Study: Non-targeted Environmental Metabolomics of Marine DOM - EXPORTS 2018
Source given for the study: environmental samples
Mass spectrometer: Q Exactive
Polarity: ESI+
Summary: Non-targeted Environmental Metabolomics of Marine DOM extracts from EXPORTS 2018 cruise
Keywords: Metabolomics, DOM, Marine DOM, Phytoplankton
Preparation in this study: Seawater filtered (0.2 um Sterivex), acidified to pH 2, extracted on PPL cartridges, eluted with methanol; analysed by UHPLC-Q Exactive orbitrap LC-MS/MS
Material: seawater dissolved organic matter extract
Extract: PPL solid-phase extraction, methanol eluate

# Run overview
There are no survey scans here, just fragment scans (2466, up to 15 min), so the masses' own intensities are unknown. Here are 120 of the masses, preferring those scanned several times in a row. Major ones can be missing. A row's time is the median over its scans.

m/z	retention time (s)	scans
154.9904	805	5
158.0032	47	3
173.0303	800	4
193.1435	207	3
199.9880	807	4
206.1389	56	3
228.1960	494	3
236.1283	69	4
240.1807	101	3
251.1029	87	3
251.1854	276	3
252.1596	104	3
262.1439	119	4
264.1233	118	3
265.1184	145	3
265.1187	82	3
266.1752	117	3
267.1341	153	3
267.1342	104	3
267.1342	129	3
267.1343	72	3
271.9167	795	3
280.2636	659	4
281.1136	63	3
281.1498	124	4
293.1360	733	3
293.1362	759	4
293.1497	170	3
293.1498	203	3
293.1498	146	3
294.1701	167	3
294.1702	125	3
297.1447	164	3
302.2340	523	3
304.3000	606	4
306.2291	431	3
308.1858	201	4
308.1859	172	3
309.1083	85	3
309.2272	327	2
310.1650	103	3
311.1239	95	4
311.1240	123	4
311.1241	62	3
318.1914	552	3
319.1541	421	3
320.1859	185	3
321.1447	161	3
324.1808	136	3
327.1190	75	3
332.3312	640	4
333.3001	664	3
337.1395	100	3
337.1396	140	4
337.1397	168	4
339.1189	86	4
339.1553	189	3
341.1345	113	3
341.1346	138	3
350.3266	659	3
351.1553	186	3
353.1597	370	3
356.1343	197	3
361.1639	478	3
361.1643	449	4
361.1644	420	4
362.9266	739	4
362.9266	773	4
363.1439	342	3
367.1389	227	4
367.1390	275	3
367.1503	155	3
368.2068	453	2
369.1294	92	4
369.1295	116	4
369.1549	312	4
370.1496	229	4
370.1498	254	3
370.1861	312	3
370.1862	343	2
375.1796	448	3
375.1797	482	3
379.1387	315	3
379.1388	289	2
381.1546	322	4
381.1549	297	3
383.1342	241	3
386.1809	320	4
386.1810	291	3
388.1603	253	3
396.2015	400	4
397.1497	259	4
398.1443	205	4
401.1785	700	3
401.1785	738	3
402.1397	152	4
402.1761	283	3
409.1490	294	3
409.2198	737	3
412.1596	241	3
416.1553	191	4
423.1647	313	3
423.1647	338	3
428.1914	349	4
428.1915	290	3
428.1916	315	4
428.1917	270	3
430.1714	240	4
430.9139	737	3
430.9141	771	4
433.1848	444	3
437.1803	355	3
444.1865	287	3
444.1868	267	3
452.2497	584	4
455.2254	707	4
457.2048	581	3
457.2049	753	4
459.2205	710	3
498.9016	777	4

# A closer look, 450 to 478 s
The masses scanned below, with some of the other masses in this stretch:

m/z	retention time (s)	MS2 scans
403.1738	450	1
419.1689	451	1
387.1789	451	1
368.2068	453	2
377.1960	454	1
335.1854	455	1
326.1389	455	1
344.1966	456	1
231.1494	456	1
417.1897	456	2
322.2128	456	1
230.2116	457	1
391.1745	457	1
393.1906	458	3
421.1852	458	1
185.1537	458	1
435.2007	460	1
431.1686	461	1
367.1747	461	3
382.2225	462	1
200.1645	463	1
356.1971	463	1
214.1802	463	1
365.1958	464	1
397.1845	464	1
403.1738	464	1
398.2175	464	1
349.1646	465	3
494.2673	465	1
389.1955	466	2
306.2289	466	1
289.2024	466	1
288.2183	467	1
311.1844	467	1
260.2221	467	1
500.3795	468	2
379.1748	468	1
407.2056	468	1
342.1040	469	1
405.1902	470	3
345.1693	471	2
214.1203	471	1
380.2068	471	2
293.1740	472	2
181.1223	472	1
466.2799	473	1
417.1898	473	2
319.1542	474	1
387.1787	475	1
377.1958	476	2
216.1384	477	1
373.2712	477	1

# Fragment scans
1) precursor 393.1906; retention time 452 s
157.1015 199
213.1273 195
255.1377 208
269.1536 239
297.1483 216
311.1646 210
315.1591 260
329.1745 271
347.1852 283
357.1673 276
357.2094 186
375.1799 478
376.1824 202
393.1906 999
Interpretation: Ion C21H29O7+, likely [M+H]+ of C21H28O7; structure open. Confidence 0.85.
Annotated peaks: 393.1906 precursor; 375.1799 C21H27O6+ (loss of H2O); 347.1852 C20H27O5+ (loss of CH2O2); 329.1745 C20H25O4+ (loss of CH2O2 + H2O); 315.1591 C19H23O4+ (loss of C2H6O3); 311.1646 C20H23O3+; 297.1483 C19H21O3+; 269.1536 C18H21O2+; 255.1377 C17H19O2+; 213.1273 C15H17O+; 157.1015 C12H13+

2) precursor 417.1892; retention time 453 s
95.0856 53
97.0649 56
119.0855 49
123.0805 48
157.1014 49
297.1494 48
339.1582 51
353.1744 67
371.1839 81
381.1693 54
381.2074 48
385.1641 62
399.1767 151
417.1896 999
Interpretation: Best ion formula, uncertain: C21H30NaO7+. Confidence 0.57.
Annotated peaks: 417.1896 precursor; 371.1839 C20H28NaO5+ (loss of CH2O2); 297.1494 C19H21O3+; 157.1014 C12H13+; 123.0805 C8H11O+; 119.0855 C9H11+; 97.0649 C6H9O+; 95.0856 C7H11+

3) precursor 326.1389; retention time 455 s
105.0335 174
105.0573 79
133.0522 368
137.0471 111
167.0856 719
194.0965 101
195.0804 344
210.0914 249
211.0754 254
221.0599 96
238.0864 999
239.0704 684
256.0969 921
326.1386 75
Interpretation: Ion formula C19H20NO4+; adduct and structure open. Confidence 0.99.
Annotated peaks: 326.1386 precursor; 256.0969 C15H14NO3+ (loss of C4H6O); 239.0704 C15H11O3+ (loss of C4H9NO); 238.0864 C15H12NO2+ (loss of C4H8O2); 221.0599 C15H9O2+; 211.0754 C14H11O2+; 210.0914 C14H12NO+; 195.0804 C14H11O+; 194.0965 C14H12N+; 167.0856 C13H11+; 137.0471 C7H7NO2+•; 133.0522 C8H7NO+•; 105.0335 C7H5O+

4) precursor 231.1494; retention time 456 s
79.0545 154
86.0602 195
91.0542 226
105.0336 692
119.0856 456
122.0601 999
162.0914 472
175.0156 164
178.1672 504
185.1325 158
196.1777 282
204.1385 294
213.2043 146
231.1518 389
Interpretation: Ion C14H19N2O+, likely [M+H]+ of C14H18N2O; structure open. Confidence 0.83.
Annotated peaks: 231.1518 precursor; 204.1385 C13H18NO+ (loss of HCN); 162.0914 C10H12NO+ (loss of C4H7N); 122.0601 C7H8NO+; 119.0856 C9H11+; 105.0336 C7H5O+; 91.0542 C7H7+; 86.0602 C4H8NO+; 79.0545 C6H7+

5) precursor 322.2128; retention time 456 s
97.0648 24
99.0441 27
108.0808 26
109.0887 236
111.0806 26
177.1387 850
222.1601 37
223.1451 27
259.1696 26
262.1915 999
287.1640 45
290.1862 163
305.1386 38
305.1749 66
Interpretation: Best ion formula, uncertain: C17H28N3O3+. Confidence 0.71.
Annotated peaks: 290.1862 C16H24N3O2+ (loss of CH4O); 262.1915 C15H24N3O+ (loss of C2H4O2); 177.1387 C11H17N2+

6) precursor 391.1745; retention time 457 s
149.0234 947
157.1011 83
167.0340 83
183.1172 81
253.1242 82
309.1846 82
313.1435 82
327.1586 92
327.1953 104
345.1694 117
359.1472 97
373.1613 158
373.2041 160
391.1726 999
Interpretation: Precursor loses CH4O to 359.1472, CH2O2 to 345.1694. Candidate ion formulas, none certain: C21H27O7+, score 0.67. The first would be C21H26O7 as [M+H]+. If C21H27O7+: fragments: 345.1694 C20H25O5+, 327.1586 C20H23O4+, 313.1435 C19H21O4+, 183.1172 C14H15+, 167.0340 C8H7O4+, 157.1011 C12H13+, 149.0234 C8H5O3+. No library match.

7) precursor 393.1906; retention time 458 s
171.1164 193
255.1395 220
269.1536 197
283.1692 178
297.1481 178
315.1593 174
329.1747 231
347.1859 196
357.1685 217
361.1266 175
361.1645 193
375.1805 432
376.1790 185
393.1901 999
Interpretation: Ion C21H29O7+, likely [M+H]+ of C21H28O7; structure open. Confidence 0.87.
Annotated peaks: 393.1901 precursor; 375.1805 C21H27O6+ (loss of H2O); 361.1645 C20H25O6+ (loss of CH4O); 347.1859 C20H27O5+ (loss of CH2O2); 329.1747 C20H25O4+ (loss of CH2O2 + H2O); 315.1593 C19H23O4+ (loss of C2H6O3); 297.1481 C19H21O3+; 283.1692 C19H23O2+; 269.1536 C18H21O2+; 171.1164 C13H15+

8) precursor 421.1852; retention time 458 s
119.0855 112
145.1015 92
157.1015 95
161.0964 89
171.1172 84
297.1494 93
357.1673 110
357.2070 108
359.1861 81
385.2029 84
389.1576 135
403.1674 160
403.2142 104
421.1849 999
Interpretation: Best ion formula, uncertain: C22H29O8+. This scan alone may not settle the call. Confidence 0.80.
Annotated peaks: 421.1849 precursor; 359.1861 C21H27O5+ (loss of CH2O3); 297.1494 C19H21O3+; 171.1172 C13H15+; 161.0964 C11H13O+; 157.1015 C12H13+; 145.1015 C11H13+; 119.0855 C9H11+

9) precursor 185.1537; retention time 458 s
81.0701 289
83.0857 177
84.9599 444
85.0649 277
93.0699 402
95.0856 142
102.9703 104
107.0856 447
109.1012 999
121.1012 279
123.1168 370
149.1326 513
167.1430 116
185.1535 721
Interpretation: Ion C11H21O2+, likely [M+H]+ of C11H20O2; structure open. Confidence 0.91.
Annotated peaks: 185.1535 precursor; 167.1430 C11H19O+ (loss of H2O); 149.1326 C11H17+ (loss of 2 H2O); 123.1168 C9H15+ (loss of C2H6O2); 121.1012 C9H13+; 109.1012 C8H13+ (loss of C3H8O2); 107.0856 C8H11+; 95.0856 C7H11+ (loss of C4H10O2); 93.0699 C7H9+; 85.0649 C5H9O+; 83.0857 C6H11+; 81.0701 C6H9+

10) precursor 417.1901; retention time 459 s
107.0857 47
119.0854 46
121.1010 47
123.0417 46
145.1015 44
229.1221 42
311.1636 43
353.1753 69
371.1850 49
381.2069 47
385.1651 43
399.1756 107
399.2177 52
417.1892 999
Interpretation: Best ion formula, uncertain: C21H30NaO7+. Another ion of the same compound would help confirm this. Confidence 0.59.
Annotated peaks: 417.1892 precursor; 311.1636 C20H23O3+; 229.1221 C15H17O2+; 145.1015 C11H13+; 123.0417 C5H8NaO2+; 121.1010 C9H13+; 119.0854 C9H11+; 107.0857 C8H11+

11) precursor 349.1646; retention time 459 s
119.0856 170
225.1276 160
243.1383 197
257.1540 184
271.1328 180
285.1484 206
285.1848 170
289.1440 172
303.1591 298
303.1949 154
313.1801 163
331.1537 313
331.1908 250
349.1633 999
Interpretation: Ion C19H25O6+, likely [M+H]+ of C19H24O6; structure open. Confidence 0.87.
Annotated peaks: 349.1633 precursor; 331.1537 C19H23O5+ (loss of H2O); 303.1591 C18H23O4+ (loss of CH2O2); 289.1440 C17H21O4+ (loss of C2H4O2); 285.1484 C18H21O3+ (loss of CH2O2 + H2O); 271.1328 C17H19O3+ (loss of C2H6O3); 257.1540 C17H21O2+ (loss of C2H4O4); 243.1383 C16H19O2+; 225.1276 C16H17O+; 119.0856 C9H11+

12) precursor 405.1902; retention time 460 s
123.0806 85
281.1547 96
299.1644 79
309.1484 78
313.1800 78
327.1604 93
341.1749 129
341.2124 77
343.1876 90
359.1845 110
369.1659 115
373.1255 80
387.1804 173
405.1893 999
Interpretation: Ion C22H29O7+, likely [M+H]+ of C22H28O7; structure open. Confidence 0.85.
Annotated peaks: 405.1893 precursor; 387.1804 C22H27O6+ (loss of H2O); 359.1845 C21H27O5+ (loss of CH2O2); 341.1749 C21H25O4+ (loss of CH2O2 + H2O); 313.1800 C20H25O3+ (loss of C2H4O4); 309.1484 C20H21O3+; 299.1644 C19H23O3+; 281.1547 C19H21O2+; 123.0806 C8H11O+

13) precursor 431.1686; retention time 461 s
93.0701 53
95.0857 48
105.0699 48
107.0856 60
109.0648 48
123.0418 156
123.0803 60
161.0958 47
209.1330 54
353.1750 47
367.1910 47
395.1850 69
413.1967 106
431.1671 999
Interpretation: Best ion formula, uncertain: C21H28NaO8+. Another ion of the same compound would help confirm this. Confidence 0.51.
Annotated peaks: 431.1671 precursor; 209.1330 C16H17+; 161.0958 C11H13O+; 123.0803 C8H11O+; 123.0418 C5H8NaO2+; 109.0648 C7H9O+; 107.0856 C8H11+; 105.0699 C8H9+; 95.0857 C7H11+; 93.0701 C7H9+

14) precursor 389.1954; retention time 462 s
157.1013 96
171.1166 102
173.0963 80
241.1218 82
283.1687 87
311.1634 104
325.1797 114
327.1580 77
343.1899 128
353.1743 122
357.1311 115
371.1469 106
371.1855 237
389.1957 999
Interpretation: Best ion formula, uncertain: C22H29O6+. Confidence 0.85.
Annotated peaks: 389.1957 precursor; 371.1855 C22H27O5+ (loss of H2O); 353.1743 C22H25O4+ (loss of 2 H2O); 343.1899 C21H27O4+ (loss of CH2O2); 325.1797 C21H25O3+ (loss of CH2O2 + H2O); 283.1687 C19H23O2+; 241.1218 C16H17O2+; 173.0963 C12H13O+; 171.1166 C13H15+; 157.1013 C12H13+

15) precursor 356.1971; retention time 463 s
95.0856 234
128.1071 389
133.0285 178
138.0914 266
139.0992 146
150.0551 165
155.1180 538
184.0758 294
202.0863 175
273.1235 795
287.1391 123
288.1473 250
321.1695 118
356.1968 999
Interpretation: The ion is best explained as C20H26N3O3+.
Annotated peaks: 356.1968 precursor; 288.1473 C16H20N2O3+•; 287.1391 C16H19N2O3+ (loss of C4H7N); 273.1235 C15H17N2O3+ (loss of C5H9N); 202.0863 C12H12NO2+; 184.0758 C12H10NO+; 155.1180 C8H15N2O+; 150.0551 C8H8NO2+; 138.0914 C8H12NO+; 133.0285 C8H5O2+; 128.1071 C7H14NO+; 95.0856 C7H11+

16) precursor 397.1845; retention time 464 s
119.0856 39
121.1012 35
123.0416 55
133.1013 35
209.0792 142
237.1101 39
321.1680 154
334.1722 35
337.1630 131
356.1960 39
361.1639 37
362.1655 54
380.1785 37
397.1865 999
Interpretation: Precursor loses 2 H2O to 361.1639, C2H4O2 to 337.1630. Fragments with one fitting formula: 133.1013 C10H13+, 121.1012 C9H13+, 119.0856 C9H11+. No formula scored well. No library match.

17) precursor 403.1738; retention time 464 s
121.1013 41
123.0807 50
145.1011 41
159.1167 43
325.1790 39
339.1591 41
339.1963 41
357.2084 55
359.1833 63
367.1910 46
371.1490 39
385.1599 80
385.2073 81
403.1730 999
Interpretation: Best ion formula, uncertain: C20H28NaO7+. Another ion of the same compound would help confirm this. Confidence 0.65.
Annotated peaks: 403.1730 precursor; 359.1833 C19H28NaO5+ (loss of CO2); 159.1167 C12H15+; 145.1011 C11H13+; 123.0807 C8H11O+; 121.1013 C9H13+

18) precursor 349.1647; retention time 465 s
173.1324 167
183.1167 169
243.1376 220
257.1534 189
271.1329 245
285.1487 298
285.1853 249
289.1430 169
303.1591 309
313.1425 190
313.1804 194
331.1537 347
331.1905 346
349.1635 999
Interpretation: Ion C19H25O6+, likely [M+H]+ of C19H24O6; structure open. Confidence 0.88.
Annotated peaks: 349.1635 precursor; 331.1537 C19H23O5+ (loss of H2O); 303.1591 C18H23O4+ (loss of CH2O2); 289.1430 C17H21O4+ (loss of C2H4O2); 285.1487 C18H21O3+ (loss of CH2O2 + H2O); 271.1329 C17H19O3+ (loss of C2H6O3); 257.1534 C17H21O2+ (loss of C2H4O4); 243.1376 C16H19O2+; 183.1167 C14H15+; 173.1324 C13H17+

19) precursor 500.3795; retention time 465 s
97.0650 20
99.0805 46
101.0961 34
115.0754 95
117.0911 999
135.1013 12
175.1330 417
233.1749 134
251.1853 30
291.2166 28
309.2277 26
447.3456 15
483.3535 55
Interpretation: [M+NH4]+ of C24H50O9, probably PPG (8), CC(O)COC(C)COC(C)COC(C)COC(C)COC(C)COC(C)COC(C)CO. Confidence 0.77. Class: Organooxygen compounds.
Candidates for C24H50O9 [M+NH4]+, with the chance of each: 77% PPG (8), CC(O)COC(C)COC(C)COC(C)COC(C)COC(C)COC(C)COC(C)CO; 5% OCCCOCCCOCCCOCCCOCCCOCCCOCCCOCCCO; 4% CC(O)COC(C)COC(C)COC(C)COCC(C)OCC(C)OCC(C)OCC(C)O; 14% none of these
Annotated peaks: 483.3535 C24H51O9+ (loss of NH3); 233.1749 C12H25O4+; 175.1330 C9H19O3+; 117.0911 C6H13O2+; 115.0754 C6H11O2+; 99.0805 C6H11O+

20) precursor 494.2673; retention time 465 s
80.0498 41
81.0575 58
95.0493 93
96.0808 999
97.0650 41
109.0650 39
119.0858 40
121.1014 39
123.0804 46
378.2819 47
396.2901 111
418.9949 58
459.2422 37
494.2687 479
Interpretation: Precursor loses H3PO4 to 396.2901. Candidate ion formulas, none certain: C26H41NO6P+, score 0.81. The first would be C26H40NO6P as [M+H]+. If C26H41NO6P+: fragment formulas: 396.2901 C26H38NO2+, 123.0804 C8H11O+, 119.0858 C9H11+, 97.0650 C6H9O+, 96.0808 C6H10N+, 95.0493 C6H7O+, 80.0498 C5H6N+. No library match.

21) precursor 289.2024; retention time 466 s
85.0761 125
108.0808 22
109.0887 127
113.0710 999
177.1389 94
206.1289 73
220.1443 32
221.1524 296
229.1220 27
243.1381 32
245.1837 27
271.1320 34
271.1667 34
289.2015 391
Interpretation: Fragments with one fitting formula: 113.0710 C5H9N2O+, 85.0761 C4H9N2+. Candidate ion formulas, none certain: C16H25N4O+, score 0.44. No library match.

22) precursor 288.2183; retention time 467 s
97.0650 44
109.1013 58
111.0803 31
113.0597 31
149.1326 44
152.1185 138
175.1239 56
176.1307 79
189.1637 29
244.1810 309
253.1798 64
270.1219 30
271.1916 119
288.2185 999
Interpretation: Best ion formula, uncertain: C16H26N5+. Another ion of the same compound would help confirm this. Confidence 0.65.
Annotated peaks: 288.2185 precursor; 271.1916 C16H23N4+ (loss of NH3); 244.1810 C15H22N3+ (loss of CH4N2); 176.1307 C11H16N2+•; 175.1239 C11H15N2+; 152.1185 C8H14N3+; 149.1326 C11H17+; 109.1013 C8H13+

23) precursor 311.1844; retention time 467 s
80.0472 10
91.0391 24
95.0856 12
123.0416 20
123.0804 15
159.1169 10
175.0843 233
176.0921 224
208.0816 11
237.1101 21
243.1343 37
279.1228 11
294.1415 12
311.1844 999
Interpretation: Fragments with one fitting formula: 123.0804 C8H11O+, 95.0856 C7H11+, 91.0391 C3H7O3+. No formula scored well. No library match.

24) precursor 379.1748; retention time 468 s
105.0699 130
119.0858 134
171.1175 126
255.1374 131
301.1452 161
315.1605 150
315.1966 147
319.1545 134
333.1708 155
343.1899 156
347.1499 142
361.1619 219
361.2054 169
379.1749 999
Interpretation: Best ion formula, uncertain: C20H27O7+. Confidence 0.82.
Annotated peaks: 379.1749 precursor; 347.1499 C19H23O6+ (loss of CH4O); 333.1708 C19H25O5+ (loss of CH2O2); 319.1545 C18H23O5+ (loss of C2H4O2); 255.1374 C17H19O2+; 171.1175 C13H15+; 119.0858 C9H11+; 105.0699 C8H9+

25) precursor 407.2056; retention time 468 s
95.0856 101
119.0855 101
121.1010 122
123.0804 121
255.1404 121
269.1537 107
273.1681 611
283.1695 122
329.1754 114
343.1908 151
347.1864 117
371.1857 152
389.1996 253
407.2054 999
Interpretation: Ion C22H31O7+, likely [M+H]+ of C22H30O7; structure open. This scan alone may not settle the call. Confidence 0.71.
Annotated peaks: 407.2054 precursor; 371.1857 C22H27O5+ (loss of 2 H2O); 347.1864 C20H27O5+ (loss of C2H4O2); 343.1908 C21H27O4+ (loss of CH2O2 + H2O); 329.1754 C20H25O4+ (loss of C2H6O3); 283.1695 C19H23O2+; 269.1537 C18H21O2+; 123.0804 C8H11O+; 121.1010 C9H13+; 119.0855 C9H11+; 95.0856 C7H11+

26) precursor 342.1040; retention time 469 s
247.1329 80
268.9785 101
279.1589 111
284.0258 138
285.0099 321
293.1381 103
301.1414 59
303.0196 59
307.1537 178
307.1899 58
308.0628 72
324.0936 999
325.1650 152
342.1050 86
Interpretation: Reads as metal adduct ion. Confidence 0.51.

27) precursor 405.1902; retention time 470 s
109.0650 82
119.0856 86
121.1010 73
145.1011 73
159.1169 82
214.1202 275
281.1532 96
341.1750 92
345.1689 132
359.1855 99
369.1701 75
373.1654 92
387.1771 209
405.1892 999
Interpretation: Best ion formula, uncertain: C22H29O7+. Confidence 0.63.
Annotated peaks: 405.1892 precursor; 373.1654 C21H25O6+ (loss of CH4O); 369.1701 C22H25O5+ (loss of 2 H2O); 359.1855 C21H27O5+ (loss of CH2O2); 345.1689 C20H25O5+ (loss of C2H4O2); 341.1750 C21H25O4+ (loss of CH2O2 + H2O); 281.1532 C19H21O2+; 159.1169 C12H15+; 145.1011 C11H13+; 121.1010 C9H13+; 119.0856 C9H11+; 109.0650 C7H9O+

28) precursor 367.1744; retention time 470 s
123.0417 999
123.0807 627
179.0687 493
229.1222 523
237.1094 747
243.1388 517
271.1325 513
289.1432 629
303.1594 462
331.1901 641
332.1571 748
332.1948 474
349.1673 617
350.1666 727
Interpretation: Best ion formula, uncertain: C17H28NaO7+. This scan alone may not settle the call. Confidence 0.73.
Annotated peaks: 289.1432 C17H21O4+; 271.1325 C17H19O3+; 243.1388 C16H19O2+; 237.1094 C11H18NaO4+; 229.1222 C15H17O2+; 179.0687 C8H12NaO3+; 123.0807 C8H11O+; 123.0417 C5H8NaO2+

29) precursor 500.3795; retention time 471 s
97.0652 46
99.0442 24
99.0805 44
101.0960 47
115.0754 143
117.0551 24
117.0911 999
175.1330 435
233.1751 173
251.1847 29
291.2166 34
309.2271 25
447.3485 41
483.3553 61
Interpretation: [M+NH4]+ of C24H50O9, probably PPG (8), CC(O)COC(C)COC(C)COC(C)COC(C)COC(C)COC(C)COC(C)CO. Confidence 0.75.
Candidates for C24H50O9 [M+NH4]+, with the chance of each: 75% PPG (8), CC(O)COC(C)COC(C)COC(C)COC(C)COC(C)COC(C)COC(C)CO; 5% OCCCOCCCOCCCOCCCOCCCOCCCOCCCOCCCO; 4% CC(O)COC(C)COC(C)COC(C)COCC(C)OCC(C)OCC(C)OCC(C)O; 16% none of these
Annotated peaks: 233.1751 C12H25O4+; 175.1330 C9H19O3+; 117.0911 C6H13O2+; 115.0754 C6H11O2+; 101.0960 C6H13O+; 99.0805 C6H11O+; 97.0652 C6H9O+

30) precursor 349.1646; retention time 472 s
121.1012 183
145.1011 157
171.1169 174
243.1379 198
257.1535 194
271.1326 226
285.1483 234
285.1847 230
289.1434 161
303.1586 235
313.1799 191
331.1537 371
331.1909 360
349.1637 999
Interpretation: Ion C19H25O6+, likely [M+H]+ of C19H24O6; structure open. Confidence 0.86.
Annotated peaks: 349.1637 precursor; 331.1537 C19H23O5+ (loss of H2O); 303.1586 C18H23O4+ (loss of CH2O2); 289.1434 C17H21O4+ (loss of C2H4O2); 285.1483 C18H21O3+ (loss of CH2O2 + H2O); 271.1326 C17H19O3+ (loss of C2H6O3); 257.1535 C17H21O2+ (loss of C2H4O4); 243.1379 C16H19O2+; 171.1169 C13H15+; 145.1011 C11H13+; 121.1012 C9H13+

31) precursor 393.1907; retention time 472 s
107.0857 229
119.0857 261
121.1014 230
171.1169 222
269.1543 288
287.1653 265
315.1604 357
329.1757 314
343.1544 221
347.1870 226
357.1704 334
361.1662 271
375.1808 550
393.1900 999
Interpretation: Ion C21H29O7+, likely [M+H]+ of C21H28O7; structure open. Confidence 0.86.
Annotated peaks: 393.1900 precursor; 375.1808 C21H27O6+ (loss of H2O); 357.1704 C21H25O5+ (loss of 2 H2O); 343.1544 C20H23O5+; 329.1757 C20H25O4+ (loss of CH2O2 + H2O); 287.1653 C18H23O3+; 269.1543 C18H21O2+; 171.1169 C13H15+; 121.1014 C9H13+; 119.0857 C9H11+; 107.0857 C8H11+

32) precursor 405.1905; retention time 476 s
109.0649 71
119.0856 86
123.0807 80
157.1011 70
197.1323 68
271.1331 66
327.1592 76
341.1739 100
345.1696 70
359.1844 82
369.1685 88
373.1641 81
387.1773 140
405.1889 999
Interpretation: Ion C22H29O7+, likely [M+H]+ of C22H28O7; structure open. Confidence 0.85.
Annotated peaks: 405.1889 precursor; 373.1641 C21H25O6+ (loss of CH4O); 359.1844 C21H27O5+ (loss of CH2O2); 345.1696 C20H25O5+ (loss of C2H4O2); 327.1592 C20H23O4+ (loss of C2H6O3); 271.1331 C17H19O3+; 197.1323 C15H17+; 157.1011 C12H13+; 123.0807 C8H11O+; 119.0856 C9H11+; 109.0649 C7H9O+

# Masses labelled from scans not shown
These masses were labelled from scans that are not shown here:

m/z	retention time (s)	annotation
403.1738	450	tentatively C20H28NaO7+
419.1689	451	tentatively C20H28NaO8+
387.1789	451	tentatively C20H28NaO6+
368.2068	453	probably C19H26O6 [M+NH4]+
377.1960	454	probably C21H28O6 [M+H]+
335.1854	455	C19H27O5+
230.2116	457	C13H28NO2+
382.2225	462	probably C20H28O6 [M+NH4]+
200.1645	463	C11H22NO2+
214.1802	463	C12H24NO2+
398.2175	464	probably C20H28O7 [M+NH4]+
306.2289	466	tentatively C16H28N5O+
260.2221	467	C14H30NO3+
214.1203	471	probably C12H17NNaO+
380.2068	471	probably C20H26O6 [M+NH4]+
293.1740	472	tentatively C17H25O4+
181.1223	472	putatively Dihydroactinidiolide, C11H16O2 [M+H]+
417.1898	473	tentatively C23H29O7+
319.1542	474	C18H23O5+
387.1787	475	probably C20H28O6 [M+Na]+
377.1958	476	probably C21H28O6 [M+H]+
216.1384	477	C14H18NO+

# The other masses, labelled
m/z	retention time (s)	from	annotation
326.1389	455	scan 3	C19H20NO4+
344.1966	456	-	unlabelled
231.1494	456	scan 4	probably C14H18N2O [M+H]+
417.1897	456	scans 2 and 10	tentatively C21H30NaO7+
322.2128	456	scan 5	tentatively C17H28N3O3+
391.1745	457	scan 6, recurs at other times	unlabelled (perhaps background, or a peak's tail)
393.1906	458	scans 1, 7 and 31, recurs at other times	probably C21H28O7 [M+H]+ (perhaps background, or a peak's tail)
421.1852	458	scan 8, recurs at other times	tentatively C22H29O8+ (perhaps background, or a peak's tail)
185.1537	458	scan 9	probably C11H20O2 [M+H]+
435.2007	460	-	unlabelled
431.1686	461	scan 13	tentatively C21H28NaO8+
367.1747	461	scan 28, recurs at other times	tentatively C17H28NaO7+ (perhaps background, or a peak's tail)
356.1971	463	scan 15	C20H26N3O3+
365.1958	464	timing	probably [M+H]+ of the molecule that gives 382.2225 (C20H28O6)
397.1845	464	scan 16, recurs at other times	unlabelled (perhaps background, or a peak's tail)
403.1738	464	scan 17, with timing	probably [M+Na]+ of the molecule that gives 398.2175 (C20H28O7)
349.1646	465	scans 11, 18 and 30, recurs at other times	probably C19H24O6 [M+H]+ (perhaps background, or a peak's tail)
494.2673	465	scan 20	unlabelled
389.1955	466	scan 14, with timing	probably [M+H-H2O]+ of the molecule that gives 407.2056 (C22H30O7)
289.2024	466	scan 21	unlabelled
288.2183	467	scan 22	tentatively C16H26N5+
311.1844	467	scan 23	unlabelled
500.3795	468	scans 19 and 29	likely PPG (8), C24H50O9 [M+NH4]+, usually a lab contaminant
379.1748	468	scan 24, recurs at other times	tentatively C20H27O7+ (perhaps background, or a peak's tail)
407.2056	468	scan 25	probably C22H30O7 [M+H]+
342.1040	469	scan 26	probably a metal adduct ion
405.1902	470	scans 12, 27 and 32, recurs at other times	probably C22H28O7 [M+H]+ (perhaps background, or a peak's tail)
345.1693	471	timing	probably [M+H-H2O]+ of the molecule that gives 380.2068 (C20H26O6)
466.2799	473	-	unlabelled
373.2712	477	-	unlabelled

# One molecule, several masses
- At 462 s, 2 masses probably come from one molecule, C20H28O6: 382.2225 [M+NH4]+ and 365.1958 [M+H]+.
- At 464 s, 2 masses probably come from one molecule, C20H28O7: 398.2175 [M+NH4]+ and 403.1738 [M+Na]+.
- At 468 s, 2 masses probably come from one molecule, C22H30O7: 407.2056 [M+H]+ and 389.1955 [M+H-H2O]+.
- At 471 s, 2 masses probably come from one molecule, C20H26O6: 380.2068 [M+NH4]+ and 345.1693 [M+H-H2O]+.